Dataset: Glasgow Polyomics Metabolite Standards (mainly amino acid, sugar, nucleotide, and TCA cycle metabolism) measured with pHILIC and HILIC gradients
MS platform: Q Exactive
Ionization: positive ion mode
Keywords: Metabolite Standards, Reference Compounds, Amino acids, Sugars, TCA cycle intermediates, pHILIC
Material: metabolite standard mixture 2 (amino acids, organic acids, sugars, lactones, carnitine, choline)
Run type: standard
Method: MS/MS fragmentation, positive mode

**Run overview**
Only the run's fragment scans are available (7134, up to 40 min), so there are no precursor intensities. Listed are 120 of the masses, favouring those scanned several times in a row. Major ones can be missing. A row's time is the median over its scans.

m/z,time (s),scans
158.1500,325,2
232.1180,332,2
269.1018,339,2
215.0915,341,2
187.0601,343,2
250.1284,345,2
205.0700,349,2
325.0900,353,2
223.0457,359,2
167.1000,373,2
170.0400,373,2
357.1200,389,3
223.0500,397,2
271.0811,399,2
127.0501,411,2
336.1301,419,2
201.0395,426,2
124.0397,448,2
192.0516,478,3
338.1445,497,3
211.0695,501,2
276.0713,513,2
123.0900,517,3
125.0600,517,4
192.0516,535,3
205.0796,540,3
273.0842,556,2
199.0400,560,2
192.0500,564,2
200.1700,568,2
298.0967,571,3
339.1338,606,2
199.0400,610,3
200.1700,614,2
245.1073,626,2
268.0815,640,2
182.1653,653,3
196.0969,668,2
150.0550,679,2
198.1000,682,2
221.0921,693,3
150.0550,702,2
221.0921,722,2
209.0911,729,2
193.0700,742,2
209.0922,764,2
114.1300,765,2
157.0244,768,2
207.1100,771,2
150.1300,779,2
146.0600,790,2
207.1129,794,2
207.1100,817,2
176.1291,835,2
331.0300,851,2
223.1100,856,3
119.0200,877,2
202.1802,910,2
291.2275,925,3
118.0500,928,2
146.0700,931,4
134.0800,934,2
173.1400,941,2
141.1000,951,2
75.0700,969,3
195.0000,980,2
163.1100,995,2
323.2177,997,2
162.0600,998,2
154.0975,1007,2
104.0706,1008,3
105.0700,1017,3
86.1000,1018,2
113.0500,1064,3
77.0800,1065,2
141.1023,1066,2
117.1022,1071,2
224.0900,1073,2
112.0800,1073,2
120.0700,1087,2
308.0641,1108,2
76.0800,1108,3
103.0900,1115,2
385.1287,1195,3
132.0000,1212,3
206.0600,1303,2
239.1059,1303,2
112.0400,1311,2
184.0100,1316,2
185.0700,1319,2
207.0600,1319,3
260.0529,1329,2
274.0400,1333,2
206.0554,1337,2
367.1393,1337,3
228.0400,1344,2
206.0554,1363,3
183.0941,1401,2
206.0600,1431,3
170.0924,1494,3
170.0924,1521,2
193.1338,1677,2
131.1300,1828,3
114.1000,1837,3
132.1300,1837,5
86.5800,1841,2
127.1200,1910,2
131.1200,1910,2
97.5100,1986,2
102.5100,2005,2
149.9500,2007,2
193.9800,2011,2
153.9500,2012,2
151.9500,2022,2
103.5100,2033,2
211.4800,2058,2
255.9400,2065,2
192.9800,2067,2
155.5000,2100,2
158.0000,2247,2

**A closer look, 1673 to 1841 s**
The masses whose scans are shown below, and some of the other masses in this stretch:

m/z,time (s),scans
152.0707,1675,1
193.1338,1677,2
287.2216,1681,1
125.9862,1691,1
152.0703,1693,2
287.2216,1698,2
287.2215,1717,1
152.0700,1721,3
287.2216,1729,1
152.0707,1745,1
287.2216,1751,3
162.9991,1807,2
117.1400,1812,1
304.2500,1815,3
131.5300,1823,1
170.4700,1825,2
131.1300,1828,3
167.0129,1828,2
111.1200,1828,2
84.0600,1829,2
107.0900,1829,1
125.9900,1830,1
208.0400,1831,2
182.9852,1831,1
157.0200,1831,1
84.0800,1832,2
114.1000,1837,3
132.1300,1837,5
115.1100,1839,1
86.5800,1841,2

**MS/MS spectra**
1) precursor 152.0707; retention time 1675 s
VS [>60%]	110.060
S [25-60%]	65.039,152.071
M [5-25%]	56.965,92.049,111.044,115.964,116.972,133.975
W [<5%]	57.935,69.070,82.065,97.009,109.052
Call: Level 2: 2-Acetamidophenol | C8H9NO2 | [M+H]+ | c1(O)ccccc1NC(C)=O Alternative with the same formula: 3-Acetamidophenol (CC(=O)Nc1cccc(O)c1).
Assigned peaks: 65.039 = C5H5+ | 82.065 = C5H8N+ | 92.049 = C6H6N+ | 110.060 = C6H8NO+ | 111.044 = C6H7O2+ | 152.071 = C8H10NO2+ precursor

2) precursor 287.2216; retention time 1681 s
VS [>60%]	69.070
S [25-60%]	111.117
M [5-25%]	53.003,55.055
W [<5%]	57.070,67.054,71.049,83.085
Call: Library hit: 2,2,4-Trimethyl-1,3-pentadienol diisobutyrate; C16H30O4; [M+H]+; CC(C)C(=O)OCC(C)(C)C(OC(=O)C(C)C)C(C)C.
Assigned peaks: 55.055 = C4H7+ | 69.070 = C5H9+ | 71.049 = C4H7O+ | 83.085 = C6H11+ | 111.117 = C8H15+

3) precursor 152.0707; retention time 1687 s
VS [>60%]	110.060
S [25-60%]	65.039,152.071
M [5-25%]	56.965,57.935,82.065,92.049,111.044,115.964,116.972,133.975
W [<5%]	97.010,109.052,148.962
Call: [M+H]+ of C8H9NO2. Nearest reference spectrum 2-Acetamidophenol, CC(=O)Nc1ccccc1O; the fit is partial, so an isomer is as likely. Could also be 3-Acetamidophenol (CC(=O)Nc1cccc(O)c1).
Assigned peaks: 65.039 = C5H5+ | 82.065 = C5H8N+ | 92.049 = C6H6N+ | 110.060 = C6H8NO+ | 111.044 = C6H7O2+ | 152.071 = C8H10NO2+ precursor

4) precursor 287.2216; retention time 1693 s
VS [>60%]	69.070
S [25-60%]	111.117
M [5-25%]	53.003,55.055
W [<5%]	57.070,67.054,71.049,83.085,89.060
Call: [M+H]+ of 2,2,4-Trimethyl-1,3-pentadienol diisobutyrate (C16H30O4); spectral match. CC(C)C(=O)OCC(C)(C)C(OC(=O)C(C)C)C(C)C.
Assigned peaks: 55.055 = C4H7+ | 69.070 = C5H9+ | 71.049 = C4H7O+ | 83.085 = C6H11+ | 111.117 = C8H15+

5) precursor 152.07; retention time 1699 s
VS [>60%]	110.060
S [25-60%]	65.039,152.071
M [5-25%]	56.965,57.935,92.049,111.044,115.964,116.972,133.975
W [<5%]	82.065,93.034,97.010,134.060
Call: Level 3: C8H9NO2 | [M+H]+ | 2-Acetamidophenol or isomer | CC(=O)Nc1ccccc1O Ambiguous: Acetaminophen (CC(=O)Nc1ccc(O)cc1) fits too.
Assigned peaks: 65.039 = C5H5+ | 82.065 = C5H8N+ | 92.049 = C6H6N+ | 93.034 = C6H5O+ | 110.060 = C6H8NO+ | 111.044 = C6H7O2+ | 134.060 = C8H8NO+ | 152.071 = C8H10NO2+ precursor

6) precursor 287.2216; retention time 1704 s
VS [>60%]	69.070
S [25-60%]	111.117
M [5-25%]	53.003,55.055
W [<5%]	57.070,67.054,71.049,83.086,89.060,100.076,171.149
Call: Neutral formula C16H30O4 ([M+H]+); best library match 2,2,4-Trimethyl-1,3-pentadienol diisobutyrate, SMILES CC(C)C(=O)OCC(C)(C)C(OC(=O)C(C)C)C(C)C.
Assigned peaks: 55.055 = C4H7+ | 69.070 = C5H9+ | 71.049 = C4H7O+ | 83.086 = C6H11+ | 111.117 = C8H15+

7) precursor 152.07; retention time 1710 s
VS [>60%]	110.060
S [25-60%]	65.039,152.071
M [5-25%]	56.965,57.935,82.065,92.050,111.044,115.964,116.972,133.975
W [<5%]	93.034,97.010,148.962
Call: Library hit: 2-Acetamidophenol; C8H9NO2; [M+H]+; CC(=O)Nc1ccccc1O. Alternative with the same formula: 3-Acetamidophenol (CC(=O)Nc1cccc(O)c1).
Assigned peaks: 65.039 = C5H5+ | 82.065 = C5H8N+ | 92.050 = C6H6N+ | 93.034 = C6H5O+ | 110.060 = C6H8NO+ | 111.044 = C6H7O2+ | 152.071 = C8H10NO2+ precursor

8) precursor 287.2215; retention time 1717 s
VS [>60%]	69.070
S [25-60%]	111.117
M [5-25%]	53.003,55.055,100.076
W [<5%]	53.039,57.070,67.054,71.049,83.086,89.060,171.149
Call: C16H30O4, seen as [M+H]+. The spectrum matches 2,2,4-Trimethyl-1,3-pentadienol diisobutyrate, CC(C)C(=O)OCC(C)(C)C(OC(=O)C(C)C)C(C)C (MSI level 2).
Assigned peaks: 55.055 = C4H7+ | 69.070 = C5H9+ | 71.049 = C4H7O+ | 83.086 = C6H11+ | 111.117 = C8H15+

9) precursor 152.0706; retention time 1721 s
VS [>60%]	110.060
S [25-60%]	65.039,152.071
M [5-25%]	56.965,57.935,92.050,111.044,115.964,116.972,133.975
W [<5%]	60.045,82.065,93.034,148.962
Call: Level 3: C8H9NO2 | [M+H]+ | 2-Acetamidophenol or isomer | CC(=O)Nc1ccccc1O Could also be Acetaminophen (CC(=O)Nc1ccc(O)cc1).
Assigned peaks: 65.039 = C5H5+ | 82.065 = C5H8N+ | 92.050 = C6H6N+ | 93.034 = C6H5O+ | 110.060 = C6H8NO+ | 111.044 = C6H7O2+ | 152.071 = C8H10NO2+ precursor

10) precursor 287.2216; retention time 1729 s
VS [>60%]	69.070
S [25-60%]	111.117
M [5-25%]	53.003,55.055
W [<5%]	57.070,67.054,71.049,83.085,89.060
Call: [M+H]+, C16H30O4, C(OC(=O)C(C)C)C(C)(C)C(OC(=O)C(C)C)C(C)C, 2,2,4-Trimethyl-1,3-pentadienol diisobutyrate [level 2] Isomers are not excluded.
Assigned peaks: 55.055 = C4H7+ | 69.070 = C5H9+ | 71.049 = C4H7O+ | 83.085 = C6H11+ | 111.117 = C8H15+

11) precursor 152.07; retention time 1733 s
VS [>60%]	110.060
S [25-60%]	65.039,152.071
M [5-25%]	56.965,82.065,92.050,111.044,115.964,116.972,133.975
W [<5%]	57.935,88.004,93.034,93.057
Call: Level 2: 2-Acetamidophenol | C8H9NO2 | [M+H]+ | CC(=O)Nc1ccccc1O Could also be 3-Acetamidophenol (CC(=O)Nc1cccc(O)c1).
Assigned peaks: 65.039 = C5H5+ | 82.065 = C5H8N+ | 92.050 = C6H6N+ | 93.034 = C6H5O+ | 110.060 = C6H8NO+ | 111.044 = C6H7O2+ | 152.071 = C8H10NO2+ precursor

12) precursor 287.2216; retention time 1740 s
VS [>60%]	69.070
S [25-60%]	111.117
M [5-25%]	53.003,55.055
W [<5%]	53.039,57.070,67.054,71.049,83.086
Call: Neutral formula C16H30O4 ([M+H]+); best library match 2,2,4-Trimethyl-1,3-pentadienol diisobutyrate, SMILES CC(C)C(=O)OCC(C)(C)C(OC(=O)C(C)C)C(C)C.
Assigned peaks: 55.055 = C4H7+ | 69.070 = C5H9+ | 71.049 = C4H7O+ | 83.086 = C6H11+ | 111.117 = C8H15+

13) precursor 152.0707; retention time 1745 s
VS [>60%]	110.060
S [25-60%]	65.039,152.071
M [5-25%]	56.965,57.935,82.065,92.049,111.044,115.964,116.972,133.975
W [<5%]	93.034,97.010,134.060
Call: Putatively 2-Acetamidophenol (C8H9NO2, [M+H]+): CC(=O)Nc1ccccc1O The spectrum does not separate it from 3-Acetamidophenol (CC(=O)Nc1cccc(O)c1).
Assigned peaks: 65.039 = C5H5+ | 82.065 = C5H8N+ | 92.049 = C6H6N+ | 93.034 = C6H5O+ | 110.060 = C6H8NO+ | 111.044 = C6H7O2+ | 134.060 = C8H8NO+ | 152.071 = C8H10NO2+ precursor

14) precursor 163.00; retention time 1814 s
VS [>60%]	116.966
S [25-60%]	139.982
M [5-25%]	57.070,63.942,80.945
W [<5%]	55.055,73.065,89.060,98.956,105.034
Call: Reads as inorganic or metal-containing ion. Confidence 0.80.

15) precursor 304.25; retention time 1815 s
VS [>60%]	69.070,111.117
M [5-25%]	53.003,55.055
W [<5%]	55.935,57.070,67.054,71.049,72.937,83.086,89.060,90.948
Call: Small ions: 111.117 C8H15+, 69.070 C5H9+, 55.055 C4H7+. No formula scored well. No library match.

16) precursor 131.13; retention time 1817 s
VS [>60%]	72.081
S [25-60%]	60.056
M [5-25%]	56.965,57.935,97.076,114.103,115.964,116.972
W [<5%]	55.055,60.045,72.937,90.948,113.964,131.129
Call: Small ions: 114.103 C5H12N3+, 72.081 C4H10N+. No formula scored well. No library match.

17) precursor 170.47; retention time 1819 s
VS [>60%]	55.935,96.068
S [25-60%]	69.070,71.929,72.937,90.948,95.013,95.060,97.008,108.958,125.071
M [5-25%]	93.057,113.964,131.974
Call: No formula scored well. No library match.

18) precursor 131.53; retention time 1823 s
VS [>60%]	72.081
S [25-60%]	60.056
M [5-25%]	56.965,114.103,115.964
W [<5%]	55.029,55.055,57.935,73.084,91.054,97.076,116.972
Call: No formula scored well. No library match.

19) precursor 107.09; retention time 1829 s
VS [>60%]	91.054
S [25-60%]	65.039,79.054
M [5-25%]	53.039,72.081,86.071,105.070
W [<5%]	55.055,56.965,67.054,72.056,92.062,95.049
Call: No formula scored well. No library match.

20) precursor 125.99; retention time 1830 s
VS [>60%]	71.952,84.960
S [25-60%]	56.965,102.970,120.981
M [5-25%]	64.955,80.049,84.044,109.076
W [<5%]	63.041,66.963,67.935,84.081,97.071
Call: Reads as inorganic or metal-containing ion. Confidence 0.80.

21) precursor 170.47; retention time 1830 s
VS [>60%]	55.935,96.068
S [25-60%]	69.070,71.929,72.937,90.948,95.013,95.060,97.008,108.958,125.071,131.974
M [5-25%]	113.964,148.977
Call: No formula scored well. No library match.

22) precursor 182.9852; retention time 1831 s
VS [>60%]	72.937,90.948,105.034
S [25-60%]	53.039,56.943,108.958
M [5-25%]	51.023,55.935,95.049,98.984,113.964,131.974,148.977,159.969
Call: Small ions: 51.023 C4H3+. No formula scored well. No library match.

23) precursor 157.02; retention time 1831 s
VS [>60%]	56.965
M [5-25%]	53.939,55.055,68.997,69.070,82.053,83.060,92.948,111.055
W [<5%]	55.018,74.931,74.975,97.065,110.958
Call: No formula scored well. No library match.

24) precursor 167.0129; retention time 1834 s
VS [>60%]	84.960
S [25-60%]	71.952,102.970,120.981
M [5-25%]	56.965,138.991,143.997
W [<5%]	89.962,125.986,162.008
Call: Probably not a sample metabolite as such: calcium adduct ion, CaC5H7N2O2+. Confidence 0.75.

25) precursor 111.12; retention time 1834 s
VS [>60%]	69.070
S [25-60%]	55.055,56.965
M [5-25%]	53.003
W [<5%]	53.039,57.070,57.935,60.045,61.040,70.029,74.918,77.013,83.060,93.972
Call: No formula scored well. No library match.

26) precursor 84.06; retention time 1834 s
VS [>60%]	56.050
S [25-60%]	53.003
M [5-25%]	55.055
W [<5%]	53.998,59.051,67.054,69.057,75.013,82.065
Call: No formula scored well. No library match.

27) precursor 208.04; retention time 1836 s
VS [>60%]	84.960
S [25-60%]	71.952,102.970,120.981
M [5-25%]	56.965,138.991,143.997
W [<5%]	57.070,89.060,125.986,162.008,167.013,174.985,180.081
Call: Reads as inorganic or metal-containing ion. Confidence 0.80.

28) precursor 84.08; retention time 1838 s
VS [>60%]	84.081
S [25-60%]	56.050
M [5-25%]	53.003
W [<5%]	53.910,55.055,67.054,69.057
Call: Small ions: 56.050 C3H6N+, 55.055 C4H7+. No formula scored well. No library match.

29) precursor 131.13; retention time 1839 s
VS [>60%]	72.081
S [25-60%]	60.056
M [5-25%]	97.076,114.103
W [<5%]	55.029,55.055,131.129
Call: Small ions: 114.103 C5H12N3+, 72.081 C4H10N+. No formula scored well. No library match.

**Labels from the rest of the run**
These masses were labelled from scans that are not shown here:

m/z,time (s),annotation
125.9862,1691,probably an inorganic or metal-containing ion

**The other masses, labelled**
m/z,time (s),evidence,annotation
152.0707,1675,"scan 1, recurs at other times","putatively 2-Acetamidophenol or an isomer, C8H9NO2 [M+H]+ (perhaps background, or a peak's tail)"
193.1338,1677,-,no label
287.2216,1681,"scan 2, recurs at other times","putatively 2,2,4-Trimethyl-1,3-pentadienol diisobutyrate, C16H30O4 [M+H]+, usually a lab contaminant (perhaps background, or a peak's tail)"
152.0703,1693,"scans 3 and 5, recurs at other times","tentatively 2-Acetamidophenol or an isomer, C8H9NO2 [M+H]+ (perhaps background, or a peak's tail)"
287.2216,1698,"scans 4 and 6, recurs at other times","putatively 2,2,4-Trimethyl-1,3-pentadienol diisobutyrate, C16H30O4 [M+H]+, usually a lab contaminant (perhaps background, or a peak's tail)"
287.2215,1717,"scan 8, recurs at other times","putatively 2,2,4-Trimethyl-1,3-pentadienol diisobutyrate, C16H30O4 [M+H]+, usually a lab contaminant (perhaps background, or a peak's tail)"
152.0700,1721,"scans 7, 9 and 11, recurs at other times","putatively 2-Acetamidophenol or an isomer, C8H9NO2 [M+H]+ (perhaps background, or a peak's tail)"
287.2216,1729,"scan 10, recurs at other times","putatively 2,2,4-Trimethyl-1,3-pentadienol diisobutyrate, C16H30O4 [M+H]+, usually a lab contaminant (perhaps background, or a peak's tail)"
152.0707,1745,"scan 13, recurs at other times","putatively 2-Acetamidophenol or an isomer, C8H9NO2 [M+H]+ (perhaps background, or a peak's tail)"
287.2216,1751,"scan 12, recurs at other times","putatively 2,2,4-Trimethyl-1,3-pentadienol diisobutyrate, C16H30O4 [M+H]+, usually a lab contaminant (perhaps background, or a peak's tail)"
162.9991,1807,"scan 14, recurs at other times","probably an inorganic or metal-containing ion (perhaps background, or a peak's tail)"
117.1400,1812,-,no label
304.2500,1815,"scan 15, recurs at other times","no label (perhaps background, or a peak's tail)"
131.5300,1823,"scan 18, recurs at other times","no label (perhaps background, or a peak's tail)"
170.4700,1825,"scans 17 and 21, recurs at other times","no label (perhaps background, or a peak's tail)"
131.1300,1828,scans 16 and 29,no label
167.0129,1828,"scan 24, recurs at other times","probably a calcium adduct ion (perhaps background, or a peak's tail)"
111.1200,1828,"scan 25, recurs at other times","no label (perhaps background, or a peak's tail)"
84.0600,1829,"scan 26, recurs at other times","no label (perhaps background, or a peak's tail)"
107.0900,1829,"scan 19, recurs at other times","no label (perhaps background, or a peak's tail)"
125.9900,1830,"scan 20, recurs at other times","probably an inorganic or metal-containing ion (perhaps background, or a peak's tail)"
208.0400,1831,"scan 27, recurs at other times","probably an inorganic or metal-containing ion (perhaps background, or a peak's tail)"
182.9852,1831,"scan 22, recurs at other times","no label (perhaps background, or a peak's tail)"
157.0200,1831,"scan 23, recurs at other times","no label (perhaps background, or a peak's tail)"
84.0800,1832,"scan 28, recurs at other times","no label (perhaps background, or a peak's tail)"
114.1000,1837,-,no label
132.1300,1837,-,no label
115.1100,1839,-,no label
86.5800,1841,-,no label